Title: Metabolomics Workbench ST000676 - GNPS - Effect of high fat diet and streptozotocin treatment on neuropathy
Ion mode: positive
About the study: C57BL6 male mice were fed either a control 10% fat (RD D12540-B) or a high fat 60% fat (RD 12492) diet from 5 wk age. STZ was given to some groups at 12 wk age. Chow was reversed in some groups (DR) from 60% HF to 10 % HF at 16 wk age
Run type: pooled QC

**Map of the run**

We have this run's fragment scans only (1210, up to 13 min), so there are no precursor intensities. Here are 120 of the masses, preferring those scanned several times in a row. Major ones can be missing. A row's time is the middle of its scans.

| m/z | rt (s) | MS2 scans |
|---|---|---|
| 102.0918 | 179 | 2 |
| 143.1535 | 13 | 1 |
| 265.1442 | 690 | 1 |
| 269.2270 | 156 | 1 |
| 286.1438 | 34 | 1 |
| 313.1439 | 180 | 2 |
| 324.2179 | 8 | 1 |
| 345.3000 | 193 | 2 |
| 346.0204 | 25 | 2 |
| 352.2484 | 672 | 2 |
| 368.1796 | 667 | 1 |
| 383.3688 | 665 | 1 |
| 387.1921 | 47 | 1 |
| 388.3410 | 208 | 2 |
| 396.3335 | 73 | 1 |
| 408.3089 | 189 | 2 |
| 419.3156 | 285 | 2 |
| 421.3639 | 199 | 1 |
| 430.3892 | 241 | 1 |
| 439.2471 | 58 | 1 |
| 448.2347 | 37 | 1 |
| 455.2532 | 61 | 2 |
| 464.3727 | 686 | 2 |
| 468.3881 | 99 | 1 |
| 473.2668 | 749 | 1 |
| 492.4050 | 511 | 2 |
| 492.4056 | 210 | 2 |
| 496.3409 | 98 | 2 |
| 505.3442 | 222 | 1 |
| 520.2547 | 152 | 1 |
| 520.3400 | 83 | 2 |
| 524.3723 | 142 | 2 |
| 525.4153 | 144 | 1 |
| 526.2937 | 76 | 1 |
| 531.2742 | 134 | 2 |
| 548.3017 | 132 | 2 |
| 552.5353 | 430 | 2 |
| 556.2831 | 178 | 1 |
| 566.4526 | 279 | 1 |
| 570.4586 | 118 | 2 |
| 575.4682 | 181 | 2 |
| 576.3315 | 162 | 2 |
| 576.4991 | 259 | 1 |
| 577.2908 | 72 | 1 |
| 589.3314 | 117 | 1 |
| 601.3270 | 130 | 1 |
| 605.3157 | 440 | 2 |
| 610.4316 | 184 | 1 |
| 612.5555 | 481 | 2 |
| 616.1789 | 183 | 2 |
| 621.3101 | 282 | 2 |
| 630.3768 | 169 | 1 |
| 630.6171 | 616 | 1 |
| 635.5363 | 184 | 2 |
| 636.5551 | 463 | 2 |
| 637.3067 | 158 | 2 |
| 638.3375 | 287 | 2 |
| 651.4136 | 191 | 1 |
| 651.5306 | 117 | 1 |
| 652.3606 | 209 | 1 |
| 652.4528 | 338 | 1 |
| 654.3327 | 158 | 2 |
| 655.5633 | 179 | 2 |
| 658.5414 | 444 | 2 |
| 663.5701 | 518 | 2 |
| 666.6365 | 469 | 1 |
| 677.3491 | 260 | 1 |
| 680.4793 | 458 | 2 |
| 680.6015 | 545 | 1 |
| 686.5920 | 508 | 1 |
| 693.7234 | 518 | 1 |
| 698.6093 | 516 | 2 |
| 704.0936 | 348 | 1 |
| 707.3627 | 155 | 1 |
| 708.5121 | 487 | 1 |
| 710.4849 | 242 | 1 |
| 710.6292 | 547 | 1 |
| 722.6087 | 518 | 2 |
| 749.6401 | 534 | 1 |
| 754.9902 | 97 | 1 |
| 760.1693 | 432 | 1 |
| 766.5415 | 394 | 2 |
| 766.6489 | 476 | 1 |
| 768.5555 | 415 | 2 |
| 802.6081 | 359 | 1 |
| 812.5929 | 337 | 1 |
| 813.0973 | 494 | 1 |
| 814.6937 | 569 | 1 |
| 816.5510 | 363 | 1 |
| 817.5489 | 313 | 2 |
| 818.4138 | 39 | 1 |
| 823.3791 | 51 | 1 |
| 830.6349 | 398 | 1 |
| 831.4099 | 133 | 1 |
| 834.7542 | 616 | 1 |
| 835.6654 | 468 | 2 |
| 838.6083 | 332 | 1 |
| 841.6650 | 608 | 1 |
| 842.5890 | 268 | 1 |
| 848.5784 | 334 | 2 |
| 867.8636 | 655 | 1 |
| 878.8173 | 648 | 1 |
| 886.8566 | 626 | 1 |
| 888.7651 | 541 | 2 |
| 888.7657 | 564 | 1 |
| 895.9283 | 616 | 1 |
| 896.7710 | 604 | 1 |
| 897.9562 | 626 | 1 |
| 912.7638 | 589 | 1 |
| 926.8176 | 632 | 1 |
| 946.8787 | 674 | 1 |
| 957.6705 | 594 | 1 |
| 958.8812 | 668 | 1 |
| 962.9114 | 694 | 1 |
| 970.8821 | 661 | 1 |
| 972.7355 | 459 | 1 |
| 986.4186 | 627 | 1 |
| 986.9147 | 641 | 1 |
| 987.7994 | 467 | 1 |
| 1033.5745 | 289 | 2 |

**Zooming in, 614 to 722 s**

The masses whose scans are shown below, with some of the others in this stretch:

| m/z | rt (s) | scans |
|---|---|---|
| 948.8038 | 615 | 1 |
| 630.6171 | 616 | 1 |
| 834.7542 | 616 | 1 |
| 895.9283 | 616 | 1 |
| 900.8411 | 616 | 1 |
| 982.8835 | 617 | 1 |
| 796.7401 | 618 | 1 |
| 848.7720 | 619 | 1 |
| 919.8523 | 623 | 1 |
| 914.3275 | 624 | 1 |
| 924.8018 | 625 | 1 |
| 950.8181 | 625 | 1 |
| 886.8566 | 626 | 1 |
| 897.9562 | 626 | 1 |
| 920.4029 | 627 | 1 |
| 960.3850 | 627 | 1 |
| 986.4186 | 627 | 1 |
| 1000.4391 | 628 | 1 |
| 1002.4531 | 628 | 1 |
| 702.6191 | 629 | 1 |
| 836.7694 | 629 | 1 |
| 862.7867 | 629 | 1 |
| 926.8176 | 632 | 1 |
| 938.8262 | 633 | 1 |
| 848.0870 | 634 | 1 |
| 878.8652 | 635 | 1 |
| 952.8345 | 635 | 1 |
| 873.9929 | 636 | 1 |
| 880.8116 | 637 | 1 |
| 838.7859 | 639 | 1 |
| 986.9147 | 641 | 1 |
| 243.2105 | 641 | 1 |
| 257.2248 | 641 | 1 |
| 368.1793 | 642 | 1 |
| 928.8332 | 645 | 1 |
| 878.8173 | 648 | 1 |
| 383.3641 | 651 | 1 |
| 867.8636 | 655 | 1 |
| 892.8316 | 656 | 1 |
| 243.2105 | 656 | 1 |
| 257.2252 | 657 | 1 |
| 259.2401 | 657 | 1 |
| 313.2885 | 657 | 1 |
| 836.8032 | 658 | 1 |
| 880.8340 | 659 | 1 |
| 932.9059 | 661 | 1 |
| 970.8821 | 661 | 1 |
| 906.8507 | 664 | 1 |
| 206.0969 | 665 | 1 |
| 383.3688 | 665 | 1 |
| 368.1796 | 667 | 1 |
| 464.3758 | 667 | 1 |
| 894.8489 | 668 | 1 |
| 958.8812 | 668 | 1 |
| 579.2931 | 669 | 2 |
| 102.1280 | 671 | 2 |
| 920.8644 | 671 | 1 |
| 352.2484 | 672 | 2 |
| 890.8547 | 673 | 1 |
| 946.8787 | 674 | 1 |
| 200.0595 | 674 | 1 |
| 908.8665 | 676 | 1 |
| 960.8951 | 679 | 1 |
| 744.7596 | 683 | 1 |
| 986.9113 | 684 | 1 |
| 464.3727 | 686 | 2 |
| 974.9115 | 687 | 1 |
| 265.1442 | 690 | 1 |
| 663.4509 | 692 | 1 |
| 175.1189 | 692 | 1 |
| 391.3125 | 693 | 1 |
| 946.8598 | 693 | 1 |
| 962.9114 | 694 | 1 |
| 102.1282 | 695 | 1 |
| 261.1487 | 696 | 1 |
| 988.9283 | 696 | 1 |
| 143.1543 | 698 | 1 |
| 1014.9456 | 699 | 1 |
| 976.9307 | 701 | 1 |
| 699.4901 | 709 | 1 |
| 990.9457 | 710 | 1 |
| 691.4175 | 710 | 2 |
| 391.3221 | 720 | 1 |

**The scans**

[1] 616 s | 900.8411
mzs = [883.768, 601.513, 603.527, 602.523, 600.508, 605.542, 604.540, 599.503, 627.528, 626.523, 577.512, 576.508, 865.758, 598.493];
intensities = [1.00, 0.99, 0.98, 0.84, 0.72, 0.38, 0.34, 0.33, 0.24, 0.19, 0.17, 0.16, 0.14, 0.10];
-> Ion formula probably C58H110NO5+. Another ion of the same compound would help confirm this.

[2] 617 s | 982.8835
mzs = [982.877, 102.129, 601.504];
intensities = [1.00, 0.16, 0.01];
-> Ion formula C63H116NO6+; adduct and structure open. Likely class: Glycerolipids. This scan alone may not settle the call.

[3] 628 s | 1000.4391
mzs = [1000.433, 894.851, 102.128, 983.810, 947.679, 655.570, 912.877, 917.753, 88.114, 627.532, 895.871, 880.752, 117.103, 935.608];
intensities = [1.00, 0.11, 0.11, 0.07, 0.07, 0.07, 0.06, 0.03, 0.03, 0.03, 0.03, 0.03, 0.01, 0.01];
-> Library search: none. No formula scored well. Low-mass fragments fit 117.103 C5H13N2O+, 102.128 C6H16N+.

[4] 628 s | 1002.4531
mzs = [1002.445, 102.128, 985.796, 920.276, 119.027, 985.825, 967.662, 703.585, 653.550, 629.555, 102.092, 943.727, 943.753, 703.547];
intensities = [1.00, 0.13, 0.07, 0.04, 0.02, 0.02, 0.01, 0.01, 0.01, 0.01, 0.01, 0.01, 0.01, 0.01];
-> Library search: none. No formula scored well. Low-mass fragments fit 102.128 C6H16N+, 102.092 C5H12NO+.

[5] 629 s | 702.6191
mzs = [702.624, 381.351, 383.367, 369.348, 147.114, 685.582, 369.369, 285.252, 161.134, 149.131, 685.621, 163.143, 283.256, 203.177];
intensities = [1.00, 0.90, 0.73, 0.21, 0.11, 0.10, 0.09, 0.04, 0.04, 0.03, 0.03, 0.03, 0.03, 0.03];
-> [M+NH4]+ of C48H76O2; a weak lead is SE 28:1/20:5, CCC=CCC=CCC=CCC=CCC=CCCCC(=O)OC1CCC2(C)C(=CCC3C2CCC2(C)C(C(C)CCC(C)C(C)C)CCC32)C1 or something close to it. Likely class: Steroids and steroid derivatives.
Fragment ions: 702.624 = C48H80NO2+ (precursor); 383.367 = C28H47+; 381.351 = C28H45+; 161.134 = C12H17+

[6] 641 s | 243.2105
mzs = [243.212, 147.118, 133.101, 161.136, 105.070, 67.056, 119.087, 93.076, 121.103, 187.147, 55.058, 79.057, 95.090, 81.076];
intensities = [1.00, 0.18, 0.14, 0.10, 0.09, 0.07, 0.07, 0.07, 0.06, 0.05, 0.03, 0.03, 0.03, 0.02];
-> Ion formula C18H27+; adduct and structure open. This scan alone may not settle the call.

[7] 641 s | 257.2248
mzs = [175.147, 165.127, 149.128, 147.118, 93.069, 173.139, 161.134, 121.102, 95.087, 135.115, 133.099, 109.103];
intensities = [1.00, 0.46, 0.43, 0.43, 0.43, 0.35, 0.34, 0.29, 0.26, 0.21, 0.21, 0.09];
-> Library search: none. No formula scored well. Low-mass fragments fit 121.102 C9H13+, 93.069 C7H9+.

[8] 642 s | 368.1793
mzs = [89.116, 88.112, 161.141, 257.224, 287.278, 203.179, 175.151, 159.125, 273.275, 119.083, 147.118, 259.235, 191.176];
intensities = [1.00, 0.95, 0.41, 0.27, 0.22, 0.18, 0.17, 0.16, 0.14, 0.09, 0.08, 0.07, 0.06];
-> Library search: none. No formula scored well. Low-mass fragments fit 161.141 C6H17N4O+, 147.118 C11H15+, 88.112 C5H14N+.

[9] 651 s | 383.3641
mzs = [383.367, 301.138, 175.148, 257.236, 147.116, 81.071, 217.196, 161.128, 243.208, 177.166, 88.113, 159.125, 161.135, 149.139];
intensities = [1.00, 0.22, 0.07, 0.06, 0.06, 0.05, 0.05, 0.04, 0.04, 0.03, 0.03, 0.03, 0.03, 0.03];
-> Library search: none. No formula scored well. Low-mass fragments fit 149.139 C5H17N4O+, 88.113 C5H14N+.

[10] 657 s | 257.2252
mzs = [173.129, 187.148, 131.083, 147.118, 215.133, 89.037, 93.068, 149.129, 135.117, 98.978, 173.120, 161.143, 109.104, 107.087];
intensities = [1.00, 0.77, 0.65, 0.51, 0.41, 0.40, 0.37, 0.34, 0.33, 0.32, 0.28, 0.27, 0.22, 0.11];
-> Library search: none. No formula scored well. Low-mass fragments fit 147.118 C11H15+, 135.117 C10H15+.

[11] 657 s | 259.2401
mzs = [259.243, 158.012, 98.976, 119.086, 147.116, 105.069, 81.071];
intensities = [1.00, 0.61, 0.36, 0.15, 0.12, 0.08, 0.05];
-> Ion formula probably C19H31+. This scan alone may not settle the call.

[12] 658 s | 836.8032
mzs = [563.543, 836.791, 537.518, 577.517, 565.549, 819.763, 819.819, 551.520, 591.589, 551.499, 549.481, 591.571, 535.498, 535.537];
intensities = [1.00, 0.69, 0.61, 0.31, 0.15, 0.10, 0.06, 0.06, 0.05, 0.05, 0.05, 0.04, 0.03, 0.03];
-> Ion formula probably C53H106NO5+. This scan alone may not settle the call.

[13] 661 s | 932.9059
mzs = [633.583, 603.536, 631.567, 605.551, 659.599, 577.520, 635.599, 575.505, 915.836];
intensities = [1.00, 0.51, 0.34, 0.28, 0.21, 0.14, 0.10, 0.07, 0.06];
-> Ion formula probably C60H118NO5+. Another ion of the same compound would help confirm this.
Fragment ions: 635.599 = C41H79O4+; 633.583 = C41H77O4+; 605.551 = C39H73O4+; 577.520 = C37H69O4+

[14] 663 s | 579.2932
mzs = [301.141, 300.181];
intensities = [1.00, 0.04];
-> Ion formula probably C32H44NaO8+.
Fragment ions: 301.141 = C16H22NaO4+

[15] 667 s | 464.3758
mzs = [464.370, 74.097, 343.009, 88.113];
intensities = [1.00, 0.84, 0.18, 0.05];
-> Ion formula probably C28H50NO4+. Likely class: Steroids and steroid derivatives.
Fragment ions: 464.370 = C28H50NO4+ (precursor); 88.113 = C5H14N+; 74.097 = C4H12N+

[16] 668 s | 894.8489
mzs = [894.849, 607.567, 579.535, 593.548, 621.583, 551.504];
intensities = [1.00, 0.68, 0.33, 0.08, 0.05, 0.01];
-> Level 3: TG 53:0 | C56H108O6 | [M+NH4]+.
Fragment ions: 894.849 = C56H112NO6+ (precursor); 621.583 = C40H77O4+; 607.567 = C39H75O4+; 593.548 = C38H73O4+; 579.535 = C37H71O4+

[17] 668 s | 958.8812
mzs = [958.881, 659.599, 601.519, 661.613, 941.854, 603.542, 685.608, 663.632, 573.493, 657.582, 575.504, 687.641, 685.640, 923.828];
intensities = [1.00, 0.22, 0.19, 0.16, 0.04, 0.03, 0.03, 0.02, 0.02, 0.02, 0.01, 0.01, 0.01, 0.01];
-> Level 3: TG 58:3 | C61H112O6 | [M+NH4]+.
Fragment ions: 958.881 = C61H116NO6+ (precursor); 941.854 = C61H113O6+ (NH3 lost); 663.632 = C43H83O4+; 661.613 = C43H81O4+; 659.599 = C43H79O4+; 657.582 = C43H77O4+; 601.519 = C39H69O4+; 575.504 = C37H67O4+

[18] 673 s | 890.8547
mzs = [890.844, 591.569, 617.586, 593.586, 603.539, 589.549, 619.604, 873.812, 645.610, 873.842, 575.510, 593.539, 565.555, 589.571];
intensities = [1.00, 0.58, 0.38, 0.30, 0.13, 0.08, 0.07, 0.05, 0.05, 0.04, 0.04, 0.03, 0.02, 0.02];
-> Ion formula probably C57H112NO5+.
Fragment ions: 890.844 = C57H112NO5+ (precursor); 619.604 = C41H79O3+; 617.586 = C41H77O3+; 593.586 = C39H77O3+; 591.569 = C39H75O3+; 565.555 = C37H73O3+

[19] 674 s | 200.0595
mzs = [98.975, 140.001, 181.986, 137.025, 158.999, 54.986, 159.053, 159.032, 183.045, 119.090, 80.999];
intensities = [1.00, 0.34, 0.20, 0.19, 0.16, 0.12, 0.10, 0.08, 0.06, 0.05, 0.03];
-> Reads as calcium adduct ion (CaC7H14NO3+).

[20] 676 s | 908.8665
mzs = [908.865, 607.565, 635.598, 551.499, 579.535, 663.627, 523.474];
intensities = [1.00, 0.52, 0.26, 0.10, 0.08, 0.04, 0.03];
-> [M+NH4]+ of TG 54:0, C57H110O6 (rule-based lipid annotation). Only the total of carbons and double bonds is known.
Fragment ions: 908.865 = C57H114NO6+ (precursor); 663.627 = C43H83O4+; 635.598 = C41H79O4+; 607.565 = C39H75O4+; 579.535 = C37H71O4+; 523.474 = C33H63O4+

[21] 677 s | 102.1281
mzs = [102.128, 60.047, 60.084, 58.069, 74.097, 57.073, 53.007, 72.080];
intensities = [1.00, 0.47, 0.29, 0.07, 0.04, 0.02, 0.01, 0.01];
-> Ion formula probably C6H16N+.

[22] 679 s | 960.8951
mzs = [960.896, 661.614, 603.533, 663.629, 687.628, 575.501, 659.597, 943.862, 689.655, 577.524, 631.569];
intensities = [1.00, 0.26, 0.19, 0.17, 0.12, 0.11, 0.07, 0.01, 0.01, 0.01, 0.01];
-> Lipid: TG 58:2 (C61H114O6, [M+NH4]+).
Fragment ions: 960.896 = C61H118NO6+ (precursor); 687.628 = C45H83O4+; 663.629 = C43H83O4+; 661.614 = C43H81O4+; 659.597 = C43H79O4+; 603.533 = C39H71O4+; 575.501 = C37H67O4+

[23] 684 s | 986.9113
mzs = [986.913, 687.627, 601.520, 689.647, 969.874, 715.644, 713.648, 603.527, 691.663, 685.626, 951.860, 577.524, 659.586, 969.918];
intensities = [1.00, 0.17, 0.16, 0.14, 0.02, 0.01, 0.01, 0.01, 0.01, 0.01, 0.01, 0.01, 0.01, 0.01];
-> Lipid: TG 60:3 (C63H116O6, [M+NH4]+). Sum composition; the individual chains are not resolved.
Fragment ions: 986.913 = C63H120NO6+ (precursor); 713.648 = C47H85O4+; 691.663 = C45H87O4+; 689.647 = C45H85O4+; 687.627 = C45H83O4+; 601.520 = C39H69O4+

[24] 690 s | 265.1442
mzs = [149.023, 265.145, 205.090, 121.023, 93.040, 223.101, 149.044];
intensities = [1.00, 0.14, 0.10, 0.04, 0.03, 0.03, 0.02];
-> [M+H]+ of C15H20O4; a weak lead is CCCCOC(=O)c1ccccc1C(=O)OCCC or something close to it. Likely class: Benzene and substituted derivatives.
Ranked candidates for C15H20O4 [M+H]+: CCCCOC(=O)c1ccccc1C(=O)OCCC, p=26%; something else, p=74%
Fragment ions: 265.145 = C15H21O4+ (precursor); 149.023 = C8H5O3+

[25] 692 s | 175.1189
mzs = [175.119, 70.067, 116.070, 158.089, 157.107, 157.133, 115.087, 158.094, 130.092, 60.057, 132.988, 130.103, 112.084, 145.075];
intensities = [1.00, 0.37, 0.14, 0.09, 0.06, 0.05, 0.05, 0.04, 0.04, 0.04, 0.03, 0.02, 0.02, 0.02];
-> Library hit: Arginine; C6H14N4O2; [M+H]+; N=C(N)NCCCC(N)C(=O)O. Belongs to Carboxylic acids and derivatives.
Fragment ions: 175.119 = C6H15N4O2+ (precursor); 158.094 = C6H12N3O2+ (NH3 lost); 116.070 = C5H10NO2+ (CH5N3 lost); 115.087 = C5H11N2O+ (CH4N2O lost)

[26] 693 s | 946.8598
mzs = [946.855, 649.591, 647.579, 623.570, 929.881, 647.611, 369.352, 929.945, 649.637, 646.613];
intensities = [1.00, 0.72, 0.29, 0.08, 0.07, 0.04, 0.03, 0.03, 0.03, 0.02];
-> Ion formula probably C63H112NO4+.
Ranked candidates for C63H108O4 [M+NH4]+: CCCCCC=CCC=CCCCCCCCC(=O)OC(CC=CCCCCCCCC(=O)OC1CCC2(C)C(=CCC3C2CCC2(C)C(C(C)CCCC(C)C)CCC32)C1)CCCCCC (in silico), p=20%; something else, p=80%
Fragment ions: 946.855 = C63H112NO4+ (precursor); 649.591 = C45H77O2+; 647.611 = C46H79O+; 647.579 = C45H75O2+; 369.352 = C27H45+

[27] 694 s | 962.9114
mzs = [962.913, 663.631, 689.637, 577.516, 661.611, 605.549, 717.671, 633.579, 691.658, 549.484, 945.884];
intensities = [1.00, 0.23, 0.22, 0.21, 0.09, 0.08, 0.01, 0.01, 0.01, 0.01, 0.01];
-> triacylglycerol; TG 58:1; C61H116O6; [M+NH4]+.
Fragment ions: 962.913 = C61H120NO6+ (precursor); 717.671 = C47H89O4+; 691.658 = C45H87O4+; 663.631 = C43H83O4+; 661.611 = C43H81O4+; 633.579 = C41H77O4+; 605.549 = C39H73O4+; 577.516 = C37H69O4+; 549.484 = C35H65O4+

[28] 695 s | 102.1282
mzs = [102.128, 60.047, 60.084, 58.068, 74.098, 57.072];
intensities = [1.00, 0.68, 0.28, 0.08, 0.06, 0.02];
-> Ion formula probably C6H16N+.

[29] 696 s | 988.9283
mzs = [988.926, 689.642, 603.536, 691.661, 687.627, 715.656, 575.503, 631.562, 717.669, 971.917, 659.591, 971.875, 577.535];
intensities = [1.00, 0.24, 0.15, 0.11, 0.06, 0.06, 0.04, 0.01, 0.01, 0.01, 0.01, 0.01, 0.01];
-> triacylglycerol; TG 60:2; C63H118O6; [M+NH4]+.
Fragment ions: 988.926 = C63H122NO6+ (precursor); 715.656 = C47H87O4+; 691.661 = C45H87O4+; 689.642 = C45H85O4+; 687.627 = C45H83O4+; 631.562 = C41H75O4+; 603.536 = C39H71O4+; 575.503 = C37H67O4+

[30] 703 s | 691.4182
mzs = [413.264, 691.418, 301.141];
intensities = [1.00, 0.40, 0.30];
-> Ion formula probably C40H60NaO8+.
Fragment ions: 691.418 = C40H60NaO8+ (precursor); 413.264 = C24H38NaO4+; 301.141 = C16H22NaO4+

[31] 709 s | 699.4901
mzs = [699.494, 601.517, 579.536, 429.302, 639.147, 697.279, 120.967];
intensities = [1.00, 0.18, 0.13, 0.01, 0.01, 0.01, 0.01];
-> C37H73NaO8P+; most likely C37H73O8P as [M+Na]+. No structure assigned. Likely class: Glycerophospholipids.
Fragment ions: 699.494 = C37H73NaO8P+ (precursor); 601.517 = C37H70NaO4+ (H3PO4 lost); 579.536 = C35H72NaO4+

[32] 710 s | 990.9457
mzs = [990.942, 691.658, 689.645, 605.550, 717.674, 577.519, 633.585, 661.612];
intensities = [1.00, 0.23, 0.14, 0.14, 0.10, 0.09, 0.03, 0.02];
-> triacylglycerol; TG 60:1; C63H120O6; [M+NH4]+.
Fragment ions: 990.942 = C63H124NO6+ (precursor); 717.674 = C47H89O4+; 691.658 = C45H87O4+; 689.645 = C45H85O4+; 661.612 = C43H81O4+; 633.585 = C41H77O4+; 605.550 = C39H73O4+; 577.519 = C37H69O4+

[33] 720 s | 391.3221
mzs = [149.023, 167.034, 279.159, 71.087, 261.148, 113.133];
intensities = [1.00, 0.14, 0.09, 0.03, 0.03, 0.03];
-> C25H43O3+; most likely C25H42O3 as [M+H]+. No structure assigned.

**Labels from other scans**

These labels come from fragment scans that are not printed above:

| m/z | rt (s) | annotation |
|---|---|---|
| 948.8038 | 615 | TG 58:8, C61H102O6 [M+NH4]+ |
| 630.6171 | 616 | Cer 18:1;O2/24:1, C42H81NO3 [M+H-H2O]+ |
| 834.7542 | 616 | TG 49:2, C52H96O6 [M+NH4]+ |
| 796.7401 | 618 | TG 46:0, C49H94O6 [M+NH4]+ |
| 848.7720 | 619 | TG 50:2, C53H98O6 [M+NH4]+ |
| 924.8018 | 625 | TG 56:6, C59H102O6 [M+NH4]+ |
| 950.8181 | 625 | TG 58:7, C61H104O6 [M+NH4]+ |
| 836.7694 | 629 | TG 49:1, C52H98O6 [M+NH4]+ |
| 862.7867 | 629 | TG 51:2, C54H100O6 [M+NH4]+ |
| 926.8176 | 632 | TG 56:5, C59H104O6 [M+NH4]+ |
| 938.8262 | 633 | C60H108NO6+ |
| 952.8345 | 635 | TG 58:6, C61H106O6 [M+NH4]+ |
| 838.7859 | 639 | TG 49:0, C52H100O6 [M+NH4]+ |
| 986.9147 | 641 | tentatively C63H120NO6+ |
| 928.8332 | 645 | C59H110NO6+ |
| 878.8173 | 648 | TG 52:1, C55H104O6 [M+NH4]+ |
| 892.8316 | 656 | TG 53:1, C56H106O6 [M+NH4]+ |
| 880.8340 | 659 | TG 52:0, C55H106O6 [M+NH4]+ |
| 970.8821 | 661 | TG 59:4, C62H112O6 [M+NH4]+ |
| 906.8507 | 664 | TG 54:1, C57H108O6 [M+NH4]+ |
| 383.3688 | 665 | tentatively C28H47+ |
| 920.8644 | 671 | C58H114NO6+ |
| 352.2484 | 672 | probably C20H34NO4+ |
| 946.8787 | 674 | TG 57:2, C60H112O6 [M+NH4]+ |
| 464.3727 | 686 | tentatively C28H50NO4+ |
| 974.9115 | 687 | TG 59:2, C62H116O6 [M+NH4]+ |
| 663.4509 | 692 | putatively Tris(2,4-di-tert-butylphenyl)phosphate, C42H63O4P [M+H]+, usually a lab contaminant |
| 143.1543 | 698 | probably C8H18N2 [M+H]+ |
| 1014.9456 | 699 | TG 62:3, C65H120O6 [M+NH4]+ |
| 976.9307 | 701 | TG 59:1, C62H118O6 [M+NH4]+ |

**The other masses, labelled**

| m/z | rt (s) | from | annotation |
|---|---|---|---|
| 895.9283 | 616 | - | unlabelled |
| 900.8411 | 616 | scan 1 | tentatively C58H110NO5+ |
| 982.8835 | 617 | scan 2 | probably C63H116NO6+ |
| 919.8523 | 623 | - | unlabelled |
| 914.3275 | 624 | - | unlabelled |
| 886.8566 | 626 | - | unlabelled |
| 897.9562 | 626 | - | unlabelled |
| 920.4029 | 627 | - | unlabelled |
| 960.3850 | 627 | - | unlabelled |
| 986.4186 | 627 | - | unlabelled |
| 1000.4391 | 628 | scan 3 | unlabelled |
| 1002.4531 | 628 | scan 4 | unlabelled |
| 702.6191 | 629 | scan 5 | tentatively SE 28:1/20:5 or an isomer, C48H76O2 [M+NH4]+ |
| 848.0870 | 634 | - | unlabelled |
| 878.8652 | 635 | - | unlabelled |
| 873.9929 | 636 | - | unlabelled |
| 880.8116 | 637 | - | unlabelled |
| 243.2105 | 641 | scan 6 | probably C18H27+ |
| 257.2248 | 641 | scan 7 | unlabelled |
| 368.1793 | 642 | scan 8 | unlabelled |
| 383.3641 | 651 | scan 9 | unlabelled |
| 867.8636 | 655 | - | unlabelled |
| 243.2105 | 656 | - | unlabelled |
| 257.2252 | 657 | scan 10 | unlabelled |
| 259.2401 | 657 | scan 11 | tentatively C19H31+ |
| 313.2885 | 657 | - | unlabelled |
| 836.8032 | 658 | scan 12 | tentatively C53H106NO5+ |
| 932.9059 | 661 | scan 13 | tentatively C60H118NO5+ |
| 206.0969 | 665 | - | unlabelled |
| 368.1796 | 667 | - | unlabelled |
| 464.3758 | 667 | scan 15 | tentatively C28H50NO4+ |
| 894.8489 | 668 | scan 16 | TG 53:0, C56H108O6 [M+NH4]+ |
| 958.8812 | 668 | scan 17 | TG 58:3, C61H112O6 [M+NH4]+ |
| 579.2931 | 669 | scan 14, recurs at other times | tentatively C32H44NaO8+ (perhaps background, or a peak's tail) |
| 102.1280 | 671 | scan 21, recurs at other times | tentatively C6H16N+ (perhaps background, or a peak's tail) |
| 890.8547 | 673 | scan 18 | tentatively C57H112NO5+ |
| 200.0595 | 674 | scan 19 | probably a calcium adduct ion |
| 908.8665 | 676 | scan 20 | TG 54:0, C57H110O6 [M+NH4]+ |
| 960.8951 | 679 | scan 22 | TG 58:2, C61H114O6 [M+NH4]+ |
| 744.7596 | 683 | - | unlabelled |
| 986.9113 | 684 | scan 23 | TG 60:3, C63H116O6 [M+NH4]+ |
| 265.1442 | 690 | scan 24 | tentatively CCCCOC(=O)c1ccccc1C(=O)OCCC or an isomer, C15H20O4 [M+H]+, usually a lab contaminant |
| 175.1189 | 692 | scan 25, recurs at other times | putatively Arginine, C6H14N4O2 [M+H]+ (perhaps background, or a peak's tail) |
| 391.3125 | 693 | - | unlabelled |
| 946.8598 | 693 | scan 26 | tentatively C63H112NO4+ |
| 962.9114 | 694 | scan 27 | TG 58:1, C61H116O6 [M+NH4]+ |
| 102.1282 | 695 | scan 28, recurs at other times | tentatively C6H16N+ (perhaps background, or a peak's tail) |
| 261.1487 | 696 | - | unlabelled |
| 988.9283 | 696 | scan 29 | TG 60:2, C63H118O6 [M+NH4]+ |
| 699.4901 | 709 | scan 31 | probably C37H73O8P [M+Na]+ |
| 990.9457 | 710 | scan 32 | TG 60:1, C63H120O6 [M+NH4]+ |
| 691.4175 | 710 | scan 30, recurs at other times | tentatively C40H60NaO8+ (perhaps background, or a peak's tail) |
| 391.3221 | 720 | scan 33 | probably C25H42O3 [M+H]+ |